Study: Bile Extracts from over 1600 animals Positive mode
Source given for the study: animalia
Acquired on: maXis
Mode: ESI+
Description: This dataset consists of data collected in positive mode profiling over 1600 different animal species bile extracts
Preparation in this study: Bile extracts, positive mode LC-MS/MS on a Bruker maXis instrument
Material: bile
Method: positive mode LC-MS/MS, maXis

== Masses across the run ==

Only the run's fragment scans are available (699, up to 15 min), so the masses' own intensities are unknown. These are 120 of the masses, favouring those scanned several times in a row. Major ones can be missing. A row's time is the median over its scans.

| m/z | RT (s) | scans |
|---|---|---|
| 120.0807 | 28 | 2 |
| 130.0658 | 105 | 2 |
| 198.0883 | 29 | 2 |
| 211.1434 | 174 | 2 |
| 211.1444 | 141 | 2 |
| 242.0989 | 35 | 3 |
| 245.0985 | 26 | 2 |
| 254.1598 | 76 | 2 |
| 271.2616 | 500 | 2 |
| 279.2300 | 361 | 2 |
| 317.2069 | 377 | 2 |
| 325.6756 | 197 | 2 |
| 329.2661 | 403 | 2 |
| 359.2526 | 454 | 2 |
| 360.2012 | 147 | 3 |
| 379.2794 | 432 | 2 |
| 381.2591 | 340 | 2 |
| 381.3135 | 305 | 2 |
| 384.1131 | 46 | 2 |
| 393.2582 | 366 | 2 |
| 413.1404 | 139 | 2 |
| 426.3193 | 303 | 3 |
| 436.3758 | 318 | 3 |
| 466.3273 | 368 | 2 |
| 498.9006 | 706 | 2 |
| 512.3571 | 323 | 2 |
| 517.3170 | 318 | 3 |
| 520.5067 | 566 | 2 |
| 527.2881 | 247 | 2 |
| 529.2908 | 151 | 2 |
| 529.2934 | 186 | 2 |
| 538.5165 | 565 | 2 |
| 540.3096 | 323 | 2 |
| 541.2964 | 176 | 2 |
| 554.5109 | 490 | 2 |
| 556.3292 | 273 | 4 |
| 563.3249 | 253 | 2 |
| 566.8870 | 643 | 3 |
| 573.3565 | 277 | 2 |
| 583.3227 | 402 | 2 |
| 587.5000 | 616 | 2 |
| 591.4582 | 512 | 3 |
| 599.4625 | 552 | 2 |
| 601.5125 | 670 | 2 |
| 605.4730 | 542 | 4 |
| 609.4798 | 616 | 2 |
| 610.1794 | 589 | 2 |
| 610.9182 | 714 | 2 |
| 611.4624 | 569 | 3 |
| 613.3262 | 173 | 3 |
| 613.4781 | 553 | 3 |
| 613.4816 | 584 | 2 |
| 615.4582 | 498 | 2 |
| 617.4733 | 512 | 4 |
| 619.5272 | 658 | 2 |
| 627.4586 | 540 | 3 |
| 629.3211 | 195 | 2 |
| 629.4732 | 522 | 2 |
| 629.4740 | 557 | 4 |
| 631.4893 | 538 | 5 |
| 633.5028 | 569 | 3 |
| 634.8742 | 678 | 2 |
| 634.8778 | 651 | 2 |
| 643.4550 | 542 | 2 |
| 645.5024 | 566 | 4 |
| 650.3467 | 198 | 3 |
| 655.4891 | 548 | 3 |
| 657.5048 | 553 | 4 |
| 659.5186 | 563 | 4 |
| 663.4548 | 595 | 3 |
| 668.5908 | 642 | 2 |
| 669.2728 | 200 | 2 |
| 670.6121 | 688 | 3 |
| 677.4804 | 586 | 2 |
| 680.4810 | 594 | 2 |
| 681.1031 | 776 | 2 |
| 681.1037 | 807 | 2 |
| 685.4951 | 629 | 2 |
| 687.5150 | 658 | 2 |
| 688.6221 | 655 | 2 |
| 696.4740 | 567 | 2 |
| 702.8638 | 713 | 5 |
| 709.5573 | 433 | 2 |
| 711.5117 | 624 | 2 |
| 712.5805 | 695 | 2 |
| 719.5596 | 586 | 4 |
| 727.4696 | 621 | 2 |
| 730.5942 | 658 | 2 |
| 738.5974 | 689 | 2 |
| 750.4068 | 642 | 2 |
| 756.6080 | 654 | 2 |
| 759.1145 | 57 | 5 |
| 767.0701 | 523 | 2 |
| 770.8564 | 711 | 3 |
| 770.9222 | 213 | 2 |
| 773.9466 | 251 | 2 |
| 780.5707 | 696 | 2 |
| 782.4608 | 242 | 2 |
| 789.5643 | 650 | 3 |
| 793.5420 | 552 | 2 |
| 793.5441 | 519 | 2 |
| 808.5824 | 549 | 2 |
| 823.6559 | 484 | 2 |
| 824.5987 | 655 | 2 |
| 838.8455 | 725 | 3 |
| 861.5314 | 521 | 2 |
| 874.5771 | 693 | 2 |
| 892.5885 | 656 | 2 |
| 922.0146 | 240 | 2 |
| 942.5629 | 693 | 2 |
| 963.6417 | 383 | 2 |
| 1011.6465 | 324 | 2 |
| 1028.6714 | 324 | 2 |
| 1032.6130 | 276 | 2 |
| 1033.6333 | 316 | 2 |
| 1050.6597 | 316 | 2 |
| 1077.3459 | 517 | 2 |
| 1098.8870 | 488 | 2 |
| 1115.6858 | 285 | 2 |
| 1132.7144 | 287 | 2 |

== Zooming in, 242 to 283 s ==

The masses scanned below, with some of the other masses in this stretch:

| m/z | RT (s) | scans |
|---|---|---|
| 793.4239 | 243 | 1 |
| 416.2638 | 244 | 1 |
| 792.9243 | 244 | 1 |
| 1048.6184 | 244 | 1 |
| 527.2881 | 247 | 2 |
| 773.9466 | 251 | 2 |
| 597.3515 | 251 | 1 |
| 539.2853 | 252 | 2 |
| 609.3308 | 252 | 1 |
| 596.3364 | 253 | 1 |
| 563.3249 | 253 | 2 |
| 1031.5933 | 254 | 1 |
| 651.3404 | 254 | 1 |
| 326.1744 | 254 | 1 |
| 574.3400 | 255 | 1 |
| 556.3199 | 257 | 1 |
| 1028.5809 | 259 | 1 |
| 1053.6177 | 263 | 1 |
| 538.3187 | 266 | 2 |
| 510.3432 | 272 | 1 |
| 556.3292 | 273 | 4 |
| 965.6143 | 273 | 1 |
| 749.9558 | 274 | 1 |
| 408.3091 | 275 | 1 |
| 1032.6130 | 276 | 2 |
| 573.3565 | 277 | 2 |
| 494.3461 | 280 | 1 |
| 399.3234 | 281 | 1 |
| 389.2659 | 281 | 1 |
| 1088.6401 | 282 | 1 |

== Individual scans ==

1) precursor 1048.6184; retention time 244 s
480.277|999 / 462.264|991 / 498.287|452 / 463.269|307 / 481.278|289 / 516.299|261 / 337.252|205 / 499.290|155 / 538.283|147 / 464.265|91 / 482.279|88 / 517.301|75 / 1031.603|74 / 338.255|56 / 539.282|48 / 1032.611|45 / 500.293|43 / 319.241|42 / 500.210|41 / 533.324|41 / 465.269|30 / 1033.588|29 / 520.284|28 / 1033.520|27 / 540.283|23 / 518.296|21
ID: The ion is C52H94N3O14S2+. Another ion of the same compound would help confirm this. (p = 0.90)

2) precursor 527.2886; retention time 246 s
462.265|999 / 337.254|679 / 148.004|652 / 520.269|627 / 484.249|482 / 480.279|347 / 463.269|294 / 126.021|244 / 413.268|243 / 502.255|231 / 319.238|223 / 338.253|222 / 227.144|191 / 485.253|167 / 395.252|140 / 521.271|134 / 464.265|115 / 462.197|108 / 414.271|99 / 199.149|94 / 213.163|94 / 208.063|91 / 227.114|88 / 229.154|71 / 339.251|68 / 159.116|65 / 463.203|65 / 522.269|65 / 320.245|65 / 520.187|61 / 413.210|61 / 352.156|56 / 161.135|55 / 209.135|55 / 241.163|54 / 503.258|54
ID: Tentative composition C27H43O10+. A better scan would help confirm this. Much of the strong signal is not assigned to this ion.

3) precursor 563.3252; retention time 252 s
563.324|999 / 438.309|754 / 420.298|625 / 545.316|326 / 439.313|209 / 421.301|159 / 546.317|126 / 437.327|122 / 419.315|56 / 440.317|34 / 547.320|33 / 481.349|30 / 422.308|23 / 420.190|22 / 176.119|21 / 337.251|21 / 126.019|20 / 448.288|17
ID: Precursor loses H2O to 545.316. Ranked ion formulas (unconfirmed): C29H47N4O5S+ 0.17.

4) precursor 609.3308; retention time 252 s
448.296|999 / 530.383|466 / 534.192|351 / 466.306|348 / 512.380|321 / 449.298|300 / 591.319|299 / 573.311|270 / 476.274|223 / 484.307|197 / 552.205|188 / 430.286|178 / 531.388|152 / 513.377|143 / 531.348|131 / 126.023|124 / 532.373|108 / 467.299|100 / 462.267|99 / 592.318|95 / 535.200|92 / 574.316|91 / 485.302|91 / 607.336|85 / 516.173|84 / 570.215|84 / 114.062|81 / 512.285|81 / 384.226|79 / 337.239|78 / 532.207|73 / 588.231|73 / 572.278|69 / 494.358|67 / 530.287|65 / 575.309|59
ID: Precursor loses H2O to 591.319, 2 H2O to 573.311.

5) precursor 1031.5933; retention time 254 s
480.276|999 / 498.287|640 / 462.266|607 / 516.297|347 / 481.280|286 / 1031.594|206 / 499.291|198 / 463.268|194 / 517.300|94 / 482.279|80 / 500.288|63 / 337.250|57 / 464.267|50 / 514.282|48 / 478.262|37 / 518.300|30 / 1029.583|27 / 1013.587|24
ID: The ion is C52H91N2O14S2+. (p = 0.94) Likely class: Steroids and steroid derivatives.

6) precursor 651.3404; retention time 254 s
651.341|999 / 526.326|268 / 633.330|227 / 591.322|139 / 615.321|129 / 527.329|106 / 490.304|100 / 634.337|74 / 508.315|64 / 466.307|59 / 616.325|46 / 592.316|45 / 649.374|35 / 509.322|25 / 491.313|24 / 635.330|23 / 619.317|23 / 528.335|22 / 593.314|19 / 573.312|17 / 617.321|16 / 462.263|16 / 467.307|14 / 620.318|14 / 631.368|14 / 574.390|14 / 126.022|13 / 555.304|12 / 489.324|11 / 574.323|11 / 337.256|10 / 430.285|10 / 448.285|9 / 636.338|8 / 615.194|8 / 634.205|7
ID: Precursor loses H2O to 633.330, 2 H2O to 615.321, C2H4O2 to 591.322. Ranked ion formulas (unconfirmed): C40H47N2O6+ 0.23.

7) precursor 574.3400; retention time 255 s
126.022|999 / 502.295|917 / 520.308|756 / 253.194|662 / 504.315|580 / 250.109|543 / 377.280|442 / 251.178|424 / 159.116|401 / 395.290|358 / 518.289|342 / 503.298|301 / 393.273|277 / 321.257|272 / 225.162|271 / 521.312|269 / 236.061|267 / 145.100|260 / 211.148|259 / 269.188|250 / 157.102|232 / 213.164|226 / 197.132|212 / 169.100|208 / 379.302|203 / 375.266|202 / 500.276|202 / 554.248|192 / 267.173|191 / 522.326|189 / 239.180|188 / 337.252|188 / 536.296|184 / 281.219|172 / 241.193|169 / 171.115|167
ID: C29H51NO8S, [M+H]+: CC(CCC(O)C(C)C(=O)NCCS(=O)(=O)O)C1CCC2C3C(O)CC4CC(O)CCC4(C)C3CC(O)C12C or an isomer (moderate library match).
Peaks:
126.022: C2H8NO3S+
145.100: C11H13+
159.116: C12H15+
171.115: C13H15+
211.148: C16H19+
213.164: C16H21+
225.162: C17H21+
241.193: C18H25+
253.194: C19H25+
267.173: C19H23O+
377.280: C27H37O+
395.290: C27H39O2+
502.295: C29H44NO4S+
520.308: C29H46NO5S+

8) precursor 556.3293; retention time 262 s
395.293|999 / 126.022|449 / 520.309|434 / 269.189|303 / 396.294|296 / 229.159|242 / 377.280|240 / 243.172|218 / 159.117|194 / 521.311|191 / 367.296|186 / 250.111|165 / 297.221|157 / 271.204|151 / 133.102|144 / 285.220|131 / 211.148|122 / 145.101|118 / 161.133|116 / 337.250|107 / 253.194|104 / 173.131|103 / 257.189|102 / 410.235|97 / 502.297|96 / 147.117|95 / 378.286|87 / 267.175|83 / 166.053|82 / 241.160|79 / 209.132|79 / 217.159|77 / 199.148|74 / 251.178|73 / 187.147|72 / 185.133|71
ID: Likely formula C29H49NO7S ([M+H]+, ion C29H50NO7S+). (p = 0.81). Likely class: Steroids and steroid derivatives.
Chance of each structure:
CC(CCCC(C)C1CCC2C3C(O)CC4CC(=O)CCC4(C)C3CC(O)C12C)C(=O)NCCS(=O)(=O)O as [M+H]+ (in silico), p=0.16
CC(CCCC(C)C1CC(O)C2C3CC(O)C4(O)CC(O)CCC4(C)C3CCC12C)C(=O)NCCS(=O)(=O)O as [M+H-H2O]+, p=0.03
not listed, p=0.81
Peaks:
126.022: C2H8NO3S+
133.102: C10H13+
145.101: C11H13+
147.117: C11H15+
159.117: C12H15+
161.133: C12H17+
166.053: C5H12NO3S+
173.131: C13H17+
185.133: C14H17+
187.147: C14H19+
199.148: C15H19+
209.132: C16H17+
211.148: C16H19+
217.159: C15H21O+
229.159: C16H21O+
243.172: C17H23O+
250.111: C10H20NO4S+
251.178: C19H23+
253.194: C19H25+
257.189: C18H25O+
269.189: C19H25O+
271.204: C19H27O+
285.220: C20H29O+
297.221: C21H29O+
367.296: C26H39O+
377.280: C27H37O+
410.235: C22H36NO4S+
502.297: C29H44NO4S+
520.309: C29H46NO5S+

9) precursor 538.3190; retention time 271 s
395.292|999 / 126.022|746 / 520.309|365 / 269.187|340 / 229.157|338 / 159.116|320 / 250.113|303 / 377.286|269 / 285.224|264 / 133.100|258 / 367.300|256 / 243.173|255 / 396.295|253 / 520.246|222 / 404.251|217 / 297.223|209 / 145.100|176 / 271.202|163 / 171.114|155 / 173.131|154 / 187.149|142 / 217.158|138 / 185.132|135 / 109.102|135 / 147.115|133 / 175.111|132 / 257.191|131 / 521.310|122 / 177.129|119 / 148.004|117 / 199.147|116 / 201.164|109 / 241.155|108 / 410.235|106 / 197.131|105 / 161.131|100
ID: Tentative composition C29H48NO6S+. Another ion of the same compound would help confirm this. (p = 0.85).
Peaks:
109.102: C8H13+
126.022: C2H8NO3S+
133.100: C10H13+
145.100: C11H13+
147.115: C11H15+
159.116: C12H15+
161.131: C12H17+
173.131: C13H17+
175.111: C12H15O+
185.132: C14H17+
197.131: C15H17+
199.147: C15H19+
201.164: C15H21+
217.158: C15H21O+
229.157: C16H21O+
243.173: C17H23O+
250.113: C10H20NO4S+
269.187: C19H25O+
395.292: C27H39O2+
410.235: C22H36NO4S+
520.309: C29H46NO5S+

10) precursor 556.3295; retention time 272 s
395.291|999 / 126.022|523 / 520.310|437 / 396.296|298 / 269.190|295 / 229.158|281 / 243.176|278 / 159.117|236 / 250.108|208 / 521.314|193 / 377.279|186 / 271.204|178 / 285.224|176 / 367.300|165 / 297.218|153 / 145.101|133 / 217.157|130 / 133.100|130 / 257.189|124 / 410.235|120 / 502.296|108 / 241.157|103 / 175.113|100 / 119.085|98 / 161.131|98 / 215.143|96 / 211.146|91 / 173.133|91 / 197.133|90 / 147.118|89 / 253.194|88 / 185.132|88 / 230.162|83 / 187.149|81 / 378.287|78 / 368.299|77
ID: Likely formula C29H49NO7S ([M+H]+, ion C29H50NO7S+). (p = 0.80). Likely class: Steroids and steroid derivatives.
Chance of each structure:
CC(CCCC(C)C1CCC2C3C(O)CC4CC(=O)CCC4(C)C3CC(O)C12C)C(=O)NCCS(=O)(=O)O as [M+H]+ (in silico), p=0.16
CC(CCCC(C)C1CC(O)C2C3CC(O)C4(O)CC(O)CCC4(C)C3CCC12C)C(=O)NCCS(=O)(=O)O as [M+H-H2O]+, p=0.03
not listed, p=0.81
Peaks:
119.085: C9H11+
126.022: C2H8NO3S+
133.100: C10H13+
145.101: C11H13+
147.118: C11H15+
159.117: C12H15+
161.131: C12H17+
173.133: C13H17+
185.132: C14H17+
187.149: C14H19+
197.133: C15H17+
211.146: C16H19+
215.143: C15H19O+
217.157: C15H21O+
229.158: C16H21O+
241.157: C17H21O+
253.194: C19H25+
257.189: C18H25O+
271.204: C19H27O+
297.218: C21H29O+
368.299: C22H42NOS+
378.287: C19H40NO6+
395.291: C27H39O2+
410.235: C22H36NO4S+
502.296: C29H44NO4S+
520.310: C29H46NO5S+

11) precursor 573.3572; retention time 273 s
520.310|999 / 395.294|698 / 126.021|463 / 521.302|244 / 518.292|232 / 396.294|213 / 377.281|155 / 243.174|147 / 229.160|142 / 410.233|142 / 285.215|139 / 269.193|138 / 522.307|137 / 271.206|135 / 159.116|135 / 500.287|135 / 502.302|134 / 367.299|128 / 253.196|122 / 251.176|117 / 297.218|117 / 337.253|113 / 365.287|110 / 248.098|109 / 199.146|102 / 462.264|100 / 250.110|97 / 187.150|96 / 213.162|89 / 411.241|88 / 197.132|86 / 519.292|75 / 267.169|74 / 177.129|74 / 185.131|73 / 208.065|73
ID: Comes out with scan 8, and the two masses fit one molecule, C29H49NO7S, as [M+H]+ there and [M+NH4]+ here. The ion is then C29H53N2O7S+.
Peaks:
126.021: C2H8NO3S+
159.116: C12H15+
185.131: C14H17+
197.132: C15H17+
199.146: C15H19+
208.065: C7H14NO4S+
213.162: C16H21+
243.174: C17H23O+
250.110: C10H20NO4S+
267.169: C14H23N2O3+
269.193: C16H29OS+
285.215: C15H29N2O3+
297.218: C16H29N2O3+
462.264: C26H40NO4S+
502.302: C29H44NO4S+
520.310: C29H46NO5S+
521.302: C28H45N2O5S+

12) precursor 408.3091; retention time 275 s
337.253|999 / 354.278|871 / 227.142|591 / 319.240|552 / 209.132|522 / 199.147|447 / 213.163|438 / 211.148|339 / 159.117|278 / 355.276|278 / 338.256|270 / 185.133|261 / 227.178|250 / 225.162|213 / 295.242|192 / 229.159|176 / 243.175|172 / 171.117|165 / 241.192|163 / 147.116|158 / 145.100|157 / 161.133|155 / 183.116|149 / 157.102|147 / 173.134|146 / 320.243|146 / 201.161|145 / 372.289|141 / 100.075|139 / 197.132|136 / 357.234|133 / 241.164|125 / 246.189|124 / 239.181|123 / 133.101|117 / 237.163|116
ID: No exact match. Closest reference: glycocholic acid, CC(CCC(=O)NCC(=O)O)C1CCC2C3C(O)CC4CC(O)CCC4(C)C3CC(O)C12C ([M+H]+ 466.3163), shifted by -58.0055 (-C2H2O2). That gives C24H41NO4 ([M+H]+). The link is tentative.
Peaks:
100.075: C5H10NO+
133.101: C10H13+
145.100: C11H13+
147.116: C11H15+
157.102: C12H13+
159.117: C12H15+
161.133: C12H17+
171.117: C13H15+
173.134: C13H17+
183.116: C14H15+
185.133: C14H17+
197.132: C15H17+
199.147: C15H19+
201.161: C15H21+
209.132: C16H17+
211.148: C16H19+
213.163: C16H21+
295.242: C22H31+
319.240: C24H31+
337.253: C24H33O+
354.278: C24H36NO+
372.289: C24H38NO2+

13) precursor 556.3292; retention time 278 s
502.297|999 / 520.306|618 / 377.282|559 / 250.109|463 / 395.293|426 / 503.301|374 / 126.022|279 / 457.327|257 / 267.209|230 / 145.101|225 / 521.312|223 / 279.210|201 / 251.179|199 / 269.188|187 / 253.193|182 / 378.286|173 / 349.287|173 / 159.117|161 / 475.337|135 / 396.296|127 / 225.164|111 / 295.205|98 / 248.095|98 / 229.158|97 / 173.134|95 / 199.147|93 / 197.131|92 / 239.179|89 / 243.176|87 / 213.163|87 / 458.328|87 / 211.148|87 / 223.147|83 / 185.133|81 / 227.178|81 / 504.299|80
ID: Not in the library, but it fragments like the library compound (CC(CCC(=O)NCCS(=O)(=O)O)C1CCC2C3C(O)CC4CC(=O)CCC4(C)C3CC(O)C12C) offset by +42.0470 = +C3H6. That gives C29H49NO7S ([M+H]+). Treat the relationship as a lead only.
Peaks:
126.022: C2H8NO3S+
145.101: C11H13+
159.117: C12H15+
185.133: C14H17+
197.131: C15H17+
199.147: C15H19+
211.148: C16H19+
213.163: C16H21+
223.147: C17H19+
225.164: C17H21+
227.178: C17H23+
229.158: C16H21O+
239.179: C18H23+
251.179: C19H23+
253.193: C19H25+
267.209: C20H27+
269.188: C19H25O+
295.205: C21H27O+
377.282: C27H37O+
395.293: C27H39O2+
502.297: C29H44NO4S+
520.306: C29H46NO5S+

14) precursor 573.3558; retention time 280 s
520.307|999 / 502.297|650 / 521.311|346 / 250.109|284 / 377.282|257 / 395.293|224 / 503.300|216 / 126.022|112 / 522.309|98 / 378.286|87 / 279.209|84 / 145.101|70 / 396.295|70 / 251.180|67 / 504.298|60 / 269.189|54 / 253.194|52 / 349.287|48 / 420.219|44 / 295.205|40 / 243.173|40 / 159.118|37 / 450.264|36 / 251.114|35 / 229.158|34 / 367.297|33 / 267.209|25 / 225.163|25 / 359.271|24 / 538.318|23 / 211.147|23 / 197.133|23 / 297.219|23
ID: This mass peaks at the same time as that of scan 8, and together they fit one molecule, C29H49NO7S, as [M+H]+ there and [M+NH4]+ here. So this ion is probably C29H53N2O7S+.
Peaks:
126.022: C2H8NO3S+
145.101: C11H13+
243.173: C17H23O+
253.194: C19H25+
269.189: C19H25O+
502.297: C29H44NO4S+
504.298: C25H46NO7S+
520.307: C29H46NO5S+

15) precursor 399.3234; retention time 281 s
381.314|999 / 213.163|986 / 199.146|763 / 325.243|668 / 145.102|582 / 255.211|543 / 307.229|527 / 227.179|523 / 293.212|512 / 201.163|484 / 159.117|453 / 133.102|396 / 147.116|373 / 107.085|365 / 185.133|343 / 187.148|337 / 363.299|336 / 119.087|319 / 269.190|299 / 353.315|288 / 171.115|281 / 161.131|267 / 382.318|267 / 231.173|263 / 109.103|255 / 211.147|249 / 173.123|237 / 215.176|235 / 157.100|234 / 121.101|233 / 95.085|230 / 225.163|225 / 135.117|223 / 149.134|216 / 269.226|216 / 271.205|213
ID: The ion is C27H43O2+. (p = 1.00). Likely class: Steroids and steroid derivatives.
Chance of each structure for C27H46O4 [M+H-2H2O]+:
3alpha,7alpha,12alpha-trihydroxy-5beta-cholestan-26-al, CC(C=O)CCCC(C)C1CCC2C3C(O)CC4CC(O)CCC4(C)C3CC(O)C12C, p=0.15
not listed, p=0.85
Peaks:
95.085: C7H11+
107.085: C8H11+
109.103: C8H13+
119.087: C9H11+
121.101: C9H13+
133.102: C10H13+
135.117: C10H15+
145.102: C11H13+
147.116: C11H15+
149.134: C11H17+
157.100: C12H13+
159.117: C12H15+
161.131: C12H17+
171.115: C13H15+
185.133: C14H17+
187.148: C14H19+
199.146: C15H19+
201.163: C15H21+
211.147: C16H19+
213.163: C16H21+
225.163: C17H21+
227.179: C17H23+
231.173: C16H23O+
255.211: C19H27+
269.190: C19H25O+
269.226: C20H29+
271.205: C19H27O+
381.314: C27H41O+

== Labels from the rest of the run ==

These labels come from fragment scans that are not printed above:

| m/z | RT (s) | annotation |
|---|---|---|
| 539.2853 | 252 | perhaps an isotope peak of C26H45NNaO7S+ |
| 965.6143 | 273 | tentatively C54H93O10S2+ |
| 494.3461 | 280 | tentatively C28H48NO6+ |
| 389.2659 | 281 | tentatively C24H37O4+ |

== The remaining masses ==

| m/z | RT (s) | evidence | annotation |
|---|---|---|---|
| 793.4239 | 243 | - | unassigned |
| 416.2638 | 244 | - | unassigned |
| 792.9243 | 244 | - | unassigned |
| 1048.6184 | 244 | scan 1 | probably C52H94N3O14S2+ |
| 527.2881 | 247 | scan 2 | tentatively C27H43O10+ (the spectrum may be mixed) |
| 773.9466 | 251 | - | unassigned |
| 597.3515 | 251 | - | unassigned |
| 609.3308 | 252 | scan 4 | unassigned |
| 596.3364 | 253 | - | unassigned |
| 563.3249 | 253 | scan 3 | unassigned |
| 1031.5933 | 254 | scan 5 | C52H91N2O14S2+ |
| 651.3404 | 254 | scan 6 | unassigned |
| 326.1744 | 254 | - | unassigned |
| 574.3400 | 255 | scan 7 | tentatively CC(CCC(O)C(C)C(=O)NCCS(=O)(=O)O)C1CCC2C3C(O)CC4CC(O)CCC4(C)C3CC(O)C12C or an isomer, C29H51NO8S [M+H]+ |
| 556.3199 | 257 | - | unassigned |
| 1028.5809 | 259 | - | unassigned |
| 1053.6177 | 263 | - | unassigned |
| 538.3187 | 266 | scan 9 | tentatively C29H48NO6S+ |
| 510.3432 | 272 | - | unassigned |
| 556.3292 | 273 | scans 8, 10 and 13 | probably C29H49NO7S [M+H]+ |
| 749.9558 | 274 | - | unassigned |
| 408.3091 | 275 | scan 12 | probably C24H41NO4 [M+H]+ |
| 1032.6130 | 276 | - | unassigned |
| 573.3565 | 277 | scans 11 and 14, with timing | probably [M+NH4]+ of the molecule that gives 556.3292 (C29H49NO7S) |
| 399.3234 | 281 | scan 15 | C27H43O2+ |
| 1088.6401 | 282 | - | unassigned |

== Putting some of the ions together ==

- At 273 s, 2 masses probably come from one molecule, C29H49NO7S: 556.3292 [M+H]+ and 573.3565 [M+NH4]+.